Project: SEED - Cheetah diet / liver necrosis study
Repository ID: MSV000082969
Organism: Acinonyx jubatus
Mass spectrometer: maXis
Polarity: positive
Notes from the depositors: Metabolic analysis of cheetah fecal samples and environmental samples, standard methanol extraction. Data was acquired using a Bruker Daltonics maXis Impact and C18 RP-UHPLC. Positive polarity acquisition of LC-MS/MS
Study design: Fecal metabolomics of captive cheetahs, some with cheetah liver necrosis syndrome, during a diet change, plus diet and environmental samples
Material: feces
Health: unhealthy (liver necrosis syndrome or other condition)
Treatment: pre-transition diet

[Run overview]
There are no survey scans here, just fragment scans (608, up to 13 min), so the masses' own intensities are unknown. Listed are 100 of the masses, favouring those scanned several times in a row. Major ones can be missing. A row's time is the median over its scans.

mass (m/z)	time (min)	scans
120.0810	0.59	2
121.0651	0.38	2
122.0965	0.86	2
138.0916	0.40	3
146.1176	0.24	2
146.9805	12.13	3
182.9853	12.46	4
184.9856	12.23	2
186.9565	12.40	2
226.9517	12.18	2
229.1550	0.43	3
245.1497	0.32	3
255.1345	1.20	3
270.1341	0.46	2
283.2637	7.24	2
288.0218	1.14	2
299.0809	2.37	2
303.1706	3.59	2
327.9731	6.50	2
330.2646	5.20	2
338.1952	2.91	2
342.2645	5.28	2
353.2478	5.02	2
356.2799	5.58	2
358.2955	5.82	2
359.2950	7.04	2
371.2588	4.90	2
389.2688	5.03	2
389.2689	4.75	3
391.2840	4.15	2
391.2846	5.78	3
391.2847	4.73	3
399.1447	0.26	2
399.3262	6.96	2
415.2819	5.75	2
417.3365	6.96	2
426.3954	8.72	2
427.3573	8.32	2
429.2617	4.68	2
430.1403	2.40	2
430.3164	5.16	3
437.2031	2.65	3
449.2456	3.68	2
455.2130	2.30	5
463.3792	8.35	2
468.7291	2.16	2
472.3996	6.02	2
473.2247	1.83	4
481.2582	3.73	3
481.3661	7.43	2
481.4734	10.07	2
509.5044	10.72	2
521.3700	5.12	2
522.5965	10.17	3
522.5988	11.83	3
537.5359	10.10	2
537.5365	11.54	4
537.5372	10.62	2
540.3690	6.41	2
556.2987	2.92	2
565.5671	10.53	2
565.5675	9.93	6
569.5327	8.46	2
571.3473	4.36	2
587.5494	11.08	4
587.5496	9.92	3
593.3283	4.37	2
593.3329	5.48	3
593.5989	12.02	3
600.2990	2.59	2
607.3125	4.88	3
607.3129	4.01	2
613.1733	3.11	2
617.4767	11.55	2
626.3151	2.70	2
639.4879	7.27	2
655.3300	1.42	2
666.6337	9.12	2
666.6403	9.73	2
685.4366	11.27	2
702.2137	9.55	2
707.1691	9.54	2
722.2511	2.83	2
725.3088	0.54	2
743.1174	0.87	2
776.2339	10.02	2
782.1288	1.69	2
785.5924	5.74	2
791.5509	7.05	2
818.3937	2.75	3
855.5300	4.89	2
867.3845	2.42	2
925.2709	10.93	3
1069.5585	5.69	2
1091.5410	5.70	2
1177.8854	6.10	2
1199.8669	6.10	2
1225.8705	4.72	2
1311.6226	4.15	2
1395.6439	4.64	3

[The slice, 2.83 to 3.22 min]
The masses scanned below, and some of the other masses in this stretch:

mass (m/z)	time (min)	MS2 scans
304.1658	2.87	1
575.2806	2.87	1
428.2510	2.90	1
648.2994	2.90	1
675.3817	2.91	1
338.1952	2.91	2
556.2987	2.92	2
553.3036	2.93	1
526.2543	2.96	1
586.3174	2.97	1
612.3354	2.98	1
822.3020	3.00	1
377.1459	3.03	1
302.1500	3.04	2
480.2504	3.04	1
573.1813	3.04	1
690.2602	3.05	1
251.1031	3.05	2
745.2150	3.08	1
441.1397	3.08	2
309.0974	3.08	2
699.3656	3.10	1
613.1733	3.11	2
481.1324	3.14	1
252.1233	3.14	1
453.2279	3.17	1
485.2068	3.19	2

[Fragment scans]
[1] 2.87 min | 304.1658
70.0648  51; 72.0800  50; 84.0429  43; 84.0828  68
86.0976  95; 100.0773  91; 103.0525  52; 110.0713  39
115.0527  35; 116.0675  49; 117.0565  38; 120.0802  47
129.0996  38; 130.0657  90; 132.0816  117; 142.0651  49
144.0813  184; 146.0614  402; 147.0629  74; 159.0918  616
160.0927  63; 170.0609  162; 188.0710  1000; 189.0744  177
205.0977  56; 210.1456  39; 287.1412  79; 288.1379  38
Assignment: Tentatively Val-trp, CC(C)C(N)C(=O)NC(Cc1c[nH]c2ccccc12)C(=O)O or a related isomer (C16H21N3O3, [M+H]+). Class: Carboxylic acids and derivatives.
Peak formulas, by exact mass:
- m/z 205.0977 C11H13N2O2+
- m/z 188.0710 C11H10NO2+
- m/z 170.0609 C11H8NO+
- m/z 159.0918 C10H11N2+
- m/z 144.0813 C10H10N+
- m/z 142.0651 C10H8N+
- m/z 132.0816 C9H10N+
- m/z 130.0657 C9H8N+
- m/z 120.0802 C8H10N+
- m/z 86.0976 C5H12N+
- m/z 72.0800 C4H10N+
- m/z 70.0648 C4H8N+

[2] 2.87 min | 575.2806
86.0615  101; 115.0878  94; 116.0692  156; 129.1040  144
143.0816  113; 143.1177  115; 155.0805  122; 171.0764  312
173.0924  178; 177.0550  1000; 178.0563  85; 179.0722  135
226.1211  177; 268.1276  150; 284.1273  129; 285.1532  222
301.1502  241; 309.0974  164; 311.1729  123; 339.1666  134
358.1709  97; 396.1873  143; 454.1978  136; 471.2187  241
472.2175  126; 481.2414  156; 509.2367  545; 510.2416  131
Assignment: Fragments with one fitting formula: 173.0924 C7H13N2O3+, 171.0764 C7H11N2O3+, 143.0816 C6H11N2O2+. No formula scored well. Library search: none.

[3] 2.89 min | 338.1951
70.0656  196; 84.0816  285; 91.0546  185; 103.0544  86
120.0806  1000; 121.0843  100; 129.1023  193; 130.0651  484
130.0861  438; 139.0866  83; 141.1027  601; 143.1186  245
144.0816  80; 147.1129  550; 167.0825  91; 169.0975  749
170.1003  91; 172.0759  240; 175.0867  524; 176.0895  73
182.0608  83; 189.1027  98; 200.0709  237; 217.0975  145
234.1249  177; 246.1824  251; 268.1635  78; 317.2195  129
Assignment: Fragments with one fitting formula: 147.1129 C6H15N2O2+, 144.0816 C10H10N+, 143.1186 C7H15N2O+, 141.1027 C7H13N2O+, 139.0866 C7H11N2O+, 130.0861 C6H12NO2+, 130.0651 C9H8N+, 129.1023 C6H13N2O+, 120.0806 C8H10N+, 103.0544 C8H7+, 91.0546 C7H7+, 70.0656 C4H8N+. Commonly read as 130.0651 (indole methylene), 120.0806 (phenylalanine immonium), 91.0546 (benzyl or tropylium), though other structures fit. No formula scored well. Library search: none.

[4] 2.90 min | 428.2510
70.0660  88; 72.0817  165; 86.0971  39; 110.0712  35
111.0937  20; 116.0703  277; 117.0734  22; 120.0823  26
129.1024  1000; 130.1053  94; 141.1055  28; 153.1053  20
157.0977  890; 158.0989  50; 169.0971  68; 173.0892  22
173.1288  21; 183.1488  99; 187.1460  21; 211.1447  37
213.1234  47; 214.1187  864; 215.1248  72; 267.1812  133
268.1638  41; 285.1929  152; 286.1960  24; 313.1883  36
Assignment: Tentatively CC(C)C(NC(=O)CN)C(=O)NCC(=O)NC(C(=O)N1CCCC1C(=O)O)C(C)C or a related isomer (C19H33N5O6, [M+H]+). Class: Polypeptides.
Peak formulas, by exact mass:
- m/z 285.1929 C13H25N4O3+
- m/z 214.1187 C9H16N3O3+
- m/z 213.1234 C10H17N2O3+
- m/z 183.1488 C10H19N2O+
- m/z 169.0971 C8H13N2O2+
- m/z 157.0977 C7H13N2O2+
- m/z 129.1024 C6H13N2O+
- m/z 116.0703 C5H10NO2+
- m/z 72.0817 C4H10N+
- m/z 70.0660 C4H8N+

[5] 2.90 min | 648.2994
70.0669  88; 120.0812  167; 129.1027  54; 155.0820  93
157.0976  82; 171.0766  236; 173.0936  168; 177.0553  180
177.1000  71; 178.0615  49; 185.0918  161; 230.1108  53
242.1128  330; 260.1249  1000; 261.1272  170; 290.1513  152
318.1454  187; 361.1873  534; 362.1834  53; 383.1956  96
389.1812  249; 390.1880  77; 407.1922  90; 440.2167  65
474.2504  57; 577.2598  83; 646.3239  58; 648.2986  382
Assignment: Ion C29H42N7O10+, likely [M+H]+ of C29H41N7O10; structure open. Class: Polypeptides.
Peak formulas, by exact mass:
- m/z 648.2986 C29H42N7O10+ precursor
- m/z 362.1834 C17H24N5O4+
- m/z 318.1454 C16H20N3O4+
- m/z 290.1513 C15H20N3O3+
- m/z 242.1128 C8H14N6O3+•
- m/z 185.0918 C8H13N2O3+
- m/z 177.0553 C10H9O3+
- m/z 171.0766 C7H11N2O3+
- m/z 157.0976 C7H13N2O2+
- m/z 155.0820 C7H11N2O2+
- m/z 129.1027 C6H13N2O+
- m/z 120.0812 C8H10N+

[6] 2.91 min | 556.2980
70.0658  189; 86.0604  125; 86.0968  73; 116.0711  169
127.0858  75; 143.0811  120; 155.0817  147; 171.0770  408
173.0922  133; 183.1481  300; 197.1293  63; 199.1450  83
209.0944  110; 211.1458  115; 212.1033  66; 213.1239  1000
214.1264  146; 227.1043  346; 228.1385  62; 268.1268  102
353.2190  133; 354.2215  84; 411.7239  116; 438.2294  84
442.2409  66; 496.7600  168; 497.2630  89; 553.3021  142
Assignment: Tentative composition C25H42N5O9+.
Peak formulas, by exact mass:
- m/z 353.2190 C17H29N4O4+
- m/z 228.1385 C15H18NO+
- m/z 213.1239 C10H17N2O3+
- m/z 212.1033 C9H14N3O3+
- m/z 209.0944 C13H11N3+•
- m/z 199.1450 C10H19N2O2+
- m/z 197.1293 C10H17N2O2+
- m/z 173.0922 C7H13N2O3+
- m/z 171.0770 C7H11N2O3+
- m/z 155.0817 C7H11N2O2+
- m/z 143.0811 C6H11N2O2+
- m/z 116.0711 C5H10NO2+
- m/z 86.0968 C5H12N+
- m/z 86.0604 C4H8NO+
- m/z 70.0658 C4H8N+

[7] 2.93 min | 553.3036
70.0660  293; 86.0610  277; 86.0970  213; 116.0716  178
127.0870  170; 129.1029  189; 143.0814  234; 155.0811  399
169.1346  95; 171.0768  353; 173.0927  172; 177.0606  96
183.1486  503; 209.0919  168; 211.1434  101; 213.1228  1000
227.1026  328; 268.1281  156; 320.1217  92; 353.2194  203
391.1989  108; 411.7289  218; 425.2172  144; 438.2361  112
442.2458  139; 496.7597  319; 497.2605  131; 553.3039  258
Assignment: Fragments with one fitting formula: 173.0927 C7H13N2O3+, 171.0768 C7H11N2O3+, 143.0814 C6H11N2O2+, 129.1029 C6H13N2O+, 127.0870 C6H11N2O+, 86.0970 C5H12N+. Commonly read as 86.0970 (leucine or isoleucine immonium), though other structures fit. No formula scored well. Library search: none.

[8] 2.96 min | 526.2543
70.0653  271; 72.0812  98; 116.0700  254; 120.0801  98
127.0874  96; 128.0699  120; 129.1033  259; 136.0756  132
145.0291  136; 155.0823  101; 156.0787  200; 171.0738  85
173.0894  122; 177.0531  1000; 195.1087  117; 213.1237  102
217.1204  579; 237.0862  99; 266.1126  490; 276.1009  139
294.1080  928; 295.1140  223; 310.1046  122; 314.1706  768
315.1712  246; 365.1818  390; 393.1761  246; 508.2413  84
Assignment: Fragments with one fitting formula: 155.0823 C7H11N2O2+, 136.0756 C8H10NO+, 127.0874 C6H11N2O+, 72.0812 C4H10N+, 70.0653 C4H8N+. Commonly read as 70.0653 (proline immonium), though other structures fit. No formula scored well. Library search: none.

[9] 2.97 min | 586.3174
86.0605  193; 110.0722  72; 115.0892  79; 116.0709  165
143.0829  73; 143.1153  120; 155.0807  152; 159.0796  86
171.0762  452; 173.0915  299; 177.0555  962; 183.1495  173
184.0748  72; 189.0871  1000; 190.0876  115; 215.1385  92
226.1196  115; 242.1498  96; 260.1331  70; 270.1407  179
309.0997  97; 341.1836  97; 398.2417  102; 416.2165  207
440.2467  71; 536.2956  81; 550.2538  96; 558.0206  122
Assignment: Tentative composition C25H44N7O9+. A better scan would help confirm this.
Peak formulas, by exact mass:
- m/z 440.2467 C15H34N7O8+
- m/z 416.2165 C19H32N2O8+•
- m/z 309.0997 C16H13N4O3+
- m/z 270.1407 C7H20N5O6+
- m/z 242.1498 C11H20N3O3+
- m/z 226.1196 C10H16N3O3+
- m/z 215.1385 C10H19N2O3+
- m/z 189.0871 C7H13N2O4+
- m/z 183.1495 C10H19N2O+
- m/z 177.0555 C10H9O3+
- m/z 173.0915 C7H13N2O3+
- m/z 171.0762 C7H11N2O3+
- m/z 155.0807 C5H9N5O+•
- m/z 116.0709 C5H10NO2+
- m/z 110.0722 C5H8N3+
- m/z 86.0605 C4H8NO+

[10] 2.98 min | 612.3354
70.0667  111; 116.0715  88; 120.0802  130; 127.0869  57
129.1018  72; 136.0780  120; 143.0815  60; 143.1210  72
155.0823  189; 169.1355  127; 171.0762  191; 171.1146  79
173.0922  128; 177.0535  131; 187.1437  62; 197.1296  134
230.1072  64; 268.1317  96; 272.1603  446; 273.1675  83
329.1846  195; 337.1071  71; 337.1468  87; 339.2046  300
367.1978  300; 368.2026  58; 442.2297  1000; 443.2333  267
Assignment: Tentative composition C27H46N7O9+.
Peak formulas, by exact mass:
- m/z 442.2297 C19H32N5O7+
- m/z 337.1468 C10H21N6O7+
- m/z 273.1675 C10H21N6O3+
- m/z 272.1603 C12H22N3O4+
- m/z 268.1317 C13H14N7+
- m/z 197.1296 C10H17N2O2+
- m/z 187.1437 C9H19N2O2+
- m/z 177.0535 C8H7N3O2+•
- m/z 173.0922 C7H13N2O3+
- m/z 171.0762 C7H11N2O3+
- m/z 155.0823 C7H11N2O2+
- m/z 143.0815 C6H11N2O2+
- m/z 129.1018 C6H13N2O+
- m/z 127.0869 C6H11N2O+
- m/z 120.0802 C8H10N+
- m/z 116.0715 C5H10NO2+

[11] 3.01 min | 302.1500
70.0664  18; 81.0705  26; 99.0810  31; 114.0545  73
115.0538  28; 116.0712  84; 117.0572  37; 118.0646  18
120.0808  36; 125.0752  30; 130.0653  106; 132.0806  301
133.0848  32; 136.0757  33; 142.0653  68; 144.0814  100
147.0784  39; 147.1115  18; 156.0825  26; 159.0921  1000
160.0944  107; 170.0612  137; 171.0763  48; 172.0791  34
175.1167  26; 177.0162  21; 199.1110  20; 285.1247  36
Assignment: Likely trp-pro, NC(Cc1c[nH]c2ccccc12)C(=O)N1CCCC1C(=O)O or a close isomer (C16H19N3O3, [M+H]+). Class: Carboxylic acids and derivatives.
Peak formulas, by exact mass:
- m/z 171.0763 C7H11N2O3+
- m/z 170.0612 C11H8NO+
- m/z 159.0921 C10H11N2+
- m/z 144.0814 C10H10N+
- m/z 142.0653 C10H8N+
- m/z 132.0806 C9H10N+
- m/z 130.0653 C9H8N+
- m/z 116.0712 C5H10NO2+
- m/z 114.0545 C5H8NO2+

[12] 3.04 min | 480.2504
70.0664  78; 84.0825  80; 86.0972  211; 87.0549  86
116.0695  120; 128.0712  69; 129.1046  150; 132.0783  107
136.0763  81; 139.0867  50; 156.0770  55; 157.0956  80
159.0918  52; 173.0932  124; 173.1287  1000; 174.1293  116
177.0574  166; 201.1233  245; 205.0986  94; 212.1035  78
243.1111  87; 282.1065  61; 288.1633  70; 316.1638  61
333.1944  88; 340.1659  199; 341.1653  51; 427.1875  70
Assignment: Fragments with one fitting formula: 173.1287 C8H17N2O2+, 159.0918 C10H11N2+, 156.0770 C6H10N3O2+, 139.0867 C7H11N2O+, 136.0763 C8H10NO+, 128.0712 C6H10NO2+, 87.0549 C3H7N2O+. No formula scored well. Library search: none.

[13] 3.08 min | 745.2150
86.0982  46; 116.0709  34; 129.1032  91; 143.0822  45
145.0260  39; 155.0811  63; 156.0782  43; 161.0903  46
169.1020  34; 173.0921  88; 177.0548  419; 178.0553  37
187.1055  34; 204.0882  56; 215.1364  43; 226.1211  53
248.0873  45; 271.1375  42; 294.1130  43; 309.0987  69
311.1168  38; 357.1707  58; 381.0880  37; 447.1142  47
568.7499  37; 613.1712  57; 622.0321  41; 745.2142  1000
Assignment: Fragments with one fitting formula: 173.0921 C7H13N2O3+, 169.1020 C13H13+, 143.0822 C6H11N2O2+, 116.0709 C5H10NO2+. No formula scored well. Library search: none.

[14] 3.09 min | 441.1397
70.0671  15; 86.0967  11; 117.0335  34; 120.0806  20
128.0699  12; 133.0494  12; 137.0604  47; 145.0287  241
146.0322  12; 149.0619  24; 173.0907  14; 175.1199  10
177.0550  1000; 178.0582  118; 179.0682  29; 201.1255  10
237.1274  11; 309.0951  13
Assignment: Tentative composition C20H25O11+.
Peak formulas, by exact mass:
- m/z 177.0550 C10H9O3+
- m/z 145.0287 C9H5O2+
- m/z 137.0604 C8H9O2+
Chance of each structure for C20H26O12 [M+H-H2O]+:
- COc1cc(C=CC(=O)OC2C(OCC3OC(O)C(O)C3O)OC(CO)C2O)ccc1O: 0.07
- COc1cc(C=CC(=O)OC2C(OCC(O)C(O)C(O)C=O)OC(CO)C2O)ccc1O: 0.05
- COc1cc(C=CC(=O)OCC2OC(OC3C(O)COC(O)C3O)C(O)C2O)ccc1O: 0.04
- COc1cc(C=CC(=O)OCC2OC(O)C(OC3OCC(O)C(O)C3O)C2O)ccc1O: 0.04
- 2'-(E)-Feruloyl-3-(arabinosylxylose), COc1cc(C=CC(=O)OC2C(OC3C(O)COC(O)C3O)OC(CO)C2O)ccc1O: 0.03
- something else: 0.77

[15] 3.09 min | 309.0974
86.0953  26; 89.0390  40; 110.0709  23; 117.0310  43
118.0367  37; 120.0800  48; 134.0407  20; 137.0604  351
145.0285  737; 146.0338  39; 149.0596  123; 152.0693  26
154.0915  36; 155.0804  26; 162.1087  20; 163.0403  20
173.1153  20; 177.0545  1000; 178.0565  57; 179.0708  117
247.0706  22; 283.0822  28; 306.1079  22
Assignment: Ion C15H17O7+, likely [M+H]+ of C15H16O7; structure open.
Peak formulas, by exact mass:
- m/z 179.0708 C10H11O3+
- m/z 177.0545 C10H9O3+
- m/z 149.0596 C9H9O2+
- m/z 145.0285 C9H5O2+
- m/z 137.0604 C8H9O2+

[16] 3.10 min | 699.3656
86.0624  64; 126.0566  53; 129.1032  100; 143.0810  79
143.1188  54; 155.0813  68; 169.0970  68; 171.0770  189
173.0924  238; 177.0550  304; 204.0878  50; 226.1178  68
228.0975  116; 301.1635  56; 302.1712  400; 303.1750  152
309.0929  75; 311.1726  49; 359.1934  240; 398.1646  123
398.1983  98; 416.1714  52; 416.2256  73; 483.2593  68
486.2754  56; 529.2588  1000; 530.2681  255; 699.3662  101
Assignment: Fragments with one fitting formula: 173.0924 C7H13N2O3+, 171.0770 C7H11N2O3+. Tentative formulas, best first: C39H48FN6O5+ 0.25. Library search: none.

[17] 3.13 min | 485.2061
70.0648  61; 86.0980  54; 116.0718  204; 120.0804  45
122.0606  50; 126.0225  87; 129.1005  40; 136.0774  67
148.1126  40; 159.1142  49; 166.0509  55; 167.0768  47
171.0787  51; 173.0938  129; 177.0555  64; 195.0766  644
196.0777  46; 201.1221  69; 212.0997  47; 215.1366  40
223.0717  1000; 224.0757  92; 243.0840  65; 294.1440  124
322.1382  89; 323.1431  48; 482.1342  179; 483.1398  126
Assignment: Fragments with one fitting formula: 122.0606 C7H8NO+, 70.0648 C4H8N+. No formula scored well. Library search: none.

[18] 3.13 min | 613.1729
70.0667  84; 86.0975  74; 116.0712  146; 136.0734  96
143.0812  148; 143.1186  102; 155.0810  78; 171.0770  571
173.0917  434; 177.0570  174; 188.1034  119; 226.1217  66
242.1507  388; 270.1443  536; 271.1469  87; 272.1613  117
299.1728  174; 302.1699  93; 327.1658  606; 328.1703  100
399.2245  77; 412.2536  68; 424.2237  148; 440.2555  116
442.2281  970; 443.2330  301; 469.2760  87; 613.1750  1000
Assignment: Tentative composition C25H34NaO16+. A better scan would help confirm this.

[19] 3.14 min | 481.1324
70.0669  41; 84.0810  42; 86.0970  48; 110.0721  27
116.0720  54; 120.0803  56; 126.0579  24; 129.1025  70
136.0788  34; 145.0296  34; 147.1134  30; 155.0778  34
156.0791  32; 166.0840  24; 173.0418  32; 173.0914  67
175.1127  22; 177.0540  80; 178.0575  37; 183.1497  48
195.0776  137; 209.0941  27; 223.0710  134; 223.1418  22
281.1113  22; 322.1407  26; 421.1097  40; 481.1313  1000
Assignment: The ion is best explained as C18H20F2N8O4P+.
Peak formulas, by exact mass:
- m/z 481.1313 C18H20F2N8O4P+ precursor
- m/z 322.1407 C16H16N7O+
- m/z 223.1418 C8H15N8+
- m/z 129.1025 C6H13N2O+
- m/z 120.0803 C8H10N+
- m/z 86.0970 C5H12N+
- m/z 84.0810 C5H10N+

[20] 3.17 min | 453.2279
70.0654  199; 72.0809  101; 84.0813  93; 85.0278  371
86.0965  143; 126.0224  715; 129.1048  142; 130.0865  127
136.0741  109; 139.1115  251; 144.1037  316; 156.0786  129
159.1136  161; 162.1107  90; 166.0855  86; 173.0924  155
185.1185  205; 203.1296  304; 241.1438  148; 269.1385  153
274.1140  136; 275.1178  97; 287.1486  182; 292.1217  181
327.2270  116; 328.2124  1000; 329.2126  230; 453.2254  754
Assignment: Ion C19H37N2O8S+, likely [M+H]+ of C19H36N2O8S; structure open.
Peak formulas, by exact mass:
- m/z 453.2254 C19H37N2O8S+ precursor
- m/z 328.2124 C17H30NO5+
- m/z 292.1217 C12H22NO5S+
- m/z 287.1486 C14H23O6+
- m/z 269.1385 C14H21O5+
- m/z 241.1438 C13H21O4+
- m/z 185.1185 C10H17O3+
- m/z 173.0924 C7H13N2O3+
- m/z 159.1136 C7H15N2O2+
- m/z 139.1115 C9H15O+
- m/z 130.0865 C6H12NO2+
- m/z 126.0224 C2H8NO3S+
- m/z 86.0965 C5H12N+
- m/z 85.0278 C4H5O2+
- m/z 84.0813 C5H10N+
- m/z 72.0809 C4H10N+
- m/z 70.0654 C4H8N+
Chance of each structure for C19H36N2O8S [M+H]+:
- C[N+](C)(C)CC(CC(=O)[O-])OC(=O)CCCCCCCCC(=O)NCCS(=O)(=O)O (in silico): 0.21
- something else: 0.79

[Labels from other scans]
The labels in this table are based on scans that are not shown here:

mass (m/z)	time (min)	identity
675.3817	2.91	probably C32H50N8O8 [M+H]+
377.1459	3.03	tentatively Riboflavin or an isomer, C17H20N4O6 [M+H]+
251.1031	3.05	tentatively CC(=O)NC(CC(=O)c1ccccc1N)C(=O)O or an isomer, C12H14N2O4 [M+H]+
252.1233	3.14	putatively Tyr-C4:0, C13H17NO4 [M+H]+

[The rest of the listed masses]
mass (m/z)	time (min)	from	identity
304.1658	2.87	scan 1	tentatively Val-trp or an isomer, C16H21N3O3 [M+H]+
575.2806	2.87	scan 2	unassigned
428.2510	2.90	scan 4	tentatively CC(C)C(NC(=O)CN)C(=O)NCC(=O)NC(C(=O)N1CCCC1C(=O)O)C(C)C or an isomer, C19H33N5O6 [M+H]+
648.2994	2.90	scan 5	probably C29H41N7O10 [M+H]+
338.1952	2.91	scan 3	unassigned
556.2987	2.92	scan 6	tentatively C25H42N5O9+
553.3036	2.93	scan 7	unassigned
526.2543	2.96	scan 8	unassigned
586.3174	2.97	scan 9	tentatively C25H44N7O9+
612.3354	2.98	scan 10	tentatively C27H46N7O9+
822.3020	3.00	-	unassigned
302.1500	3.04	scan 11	likely trp-pro or an isomer, C16H19N3O3 [M+H]+
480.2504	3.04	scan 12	unassigned
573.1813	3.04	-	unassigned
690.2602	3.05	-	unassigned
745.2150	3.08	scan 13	unassigned
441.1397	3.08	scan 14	tentatively C20H25O11+
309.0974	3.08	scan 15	probably C15H16O7 [M+H]+
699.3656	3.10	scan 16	unassigned
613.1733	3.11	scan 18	tentatively C25H34NaO16+
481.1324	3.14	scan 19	C18H20F2N8O4P+
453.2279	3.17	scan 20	probably C19H36N2O8S [M+H]+
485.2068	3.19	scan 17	unassigned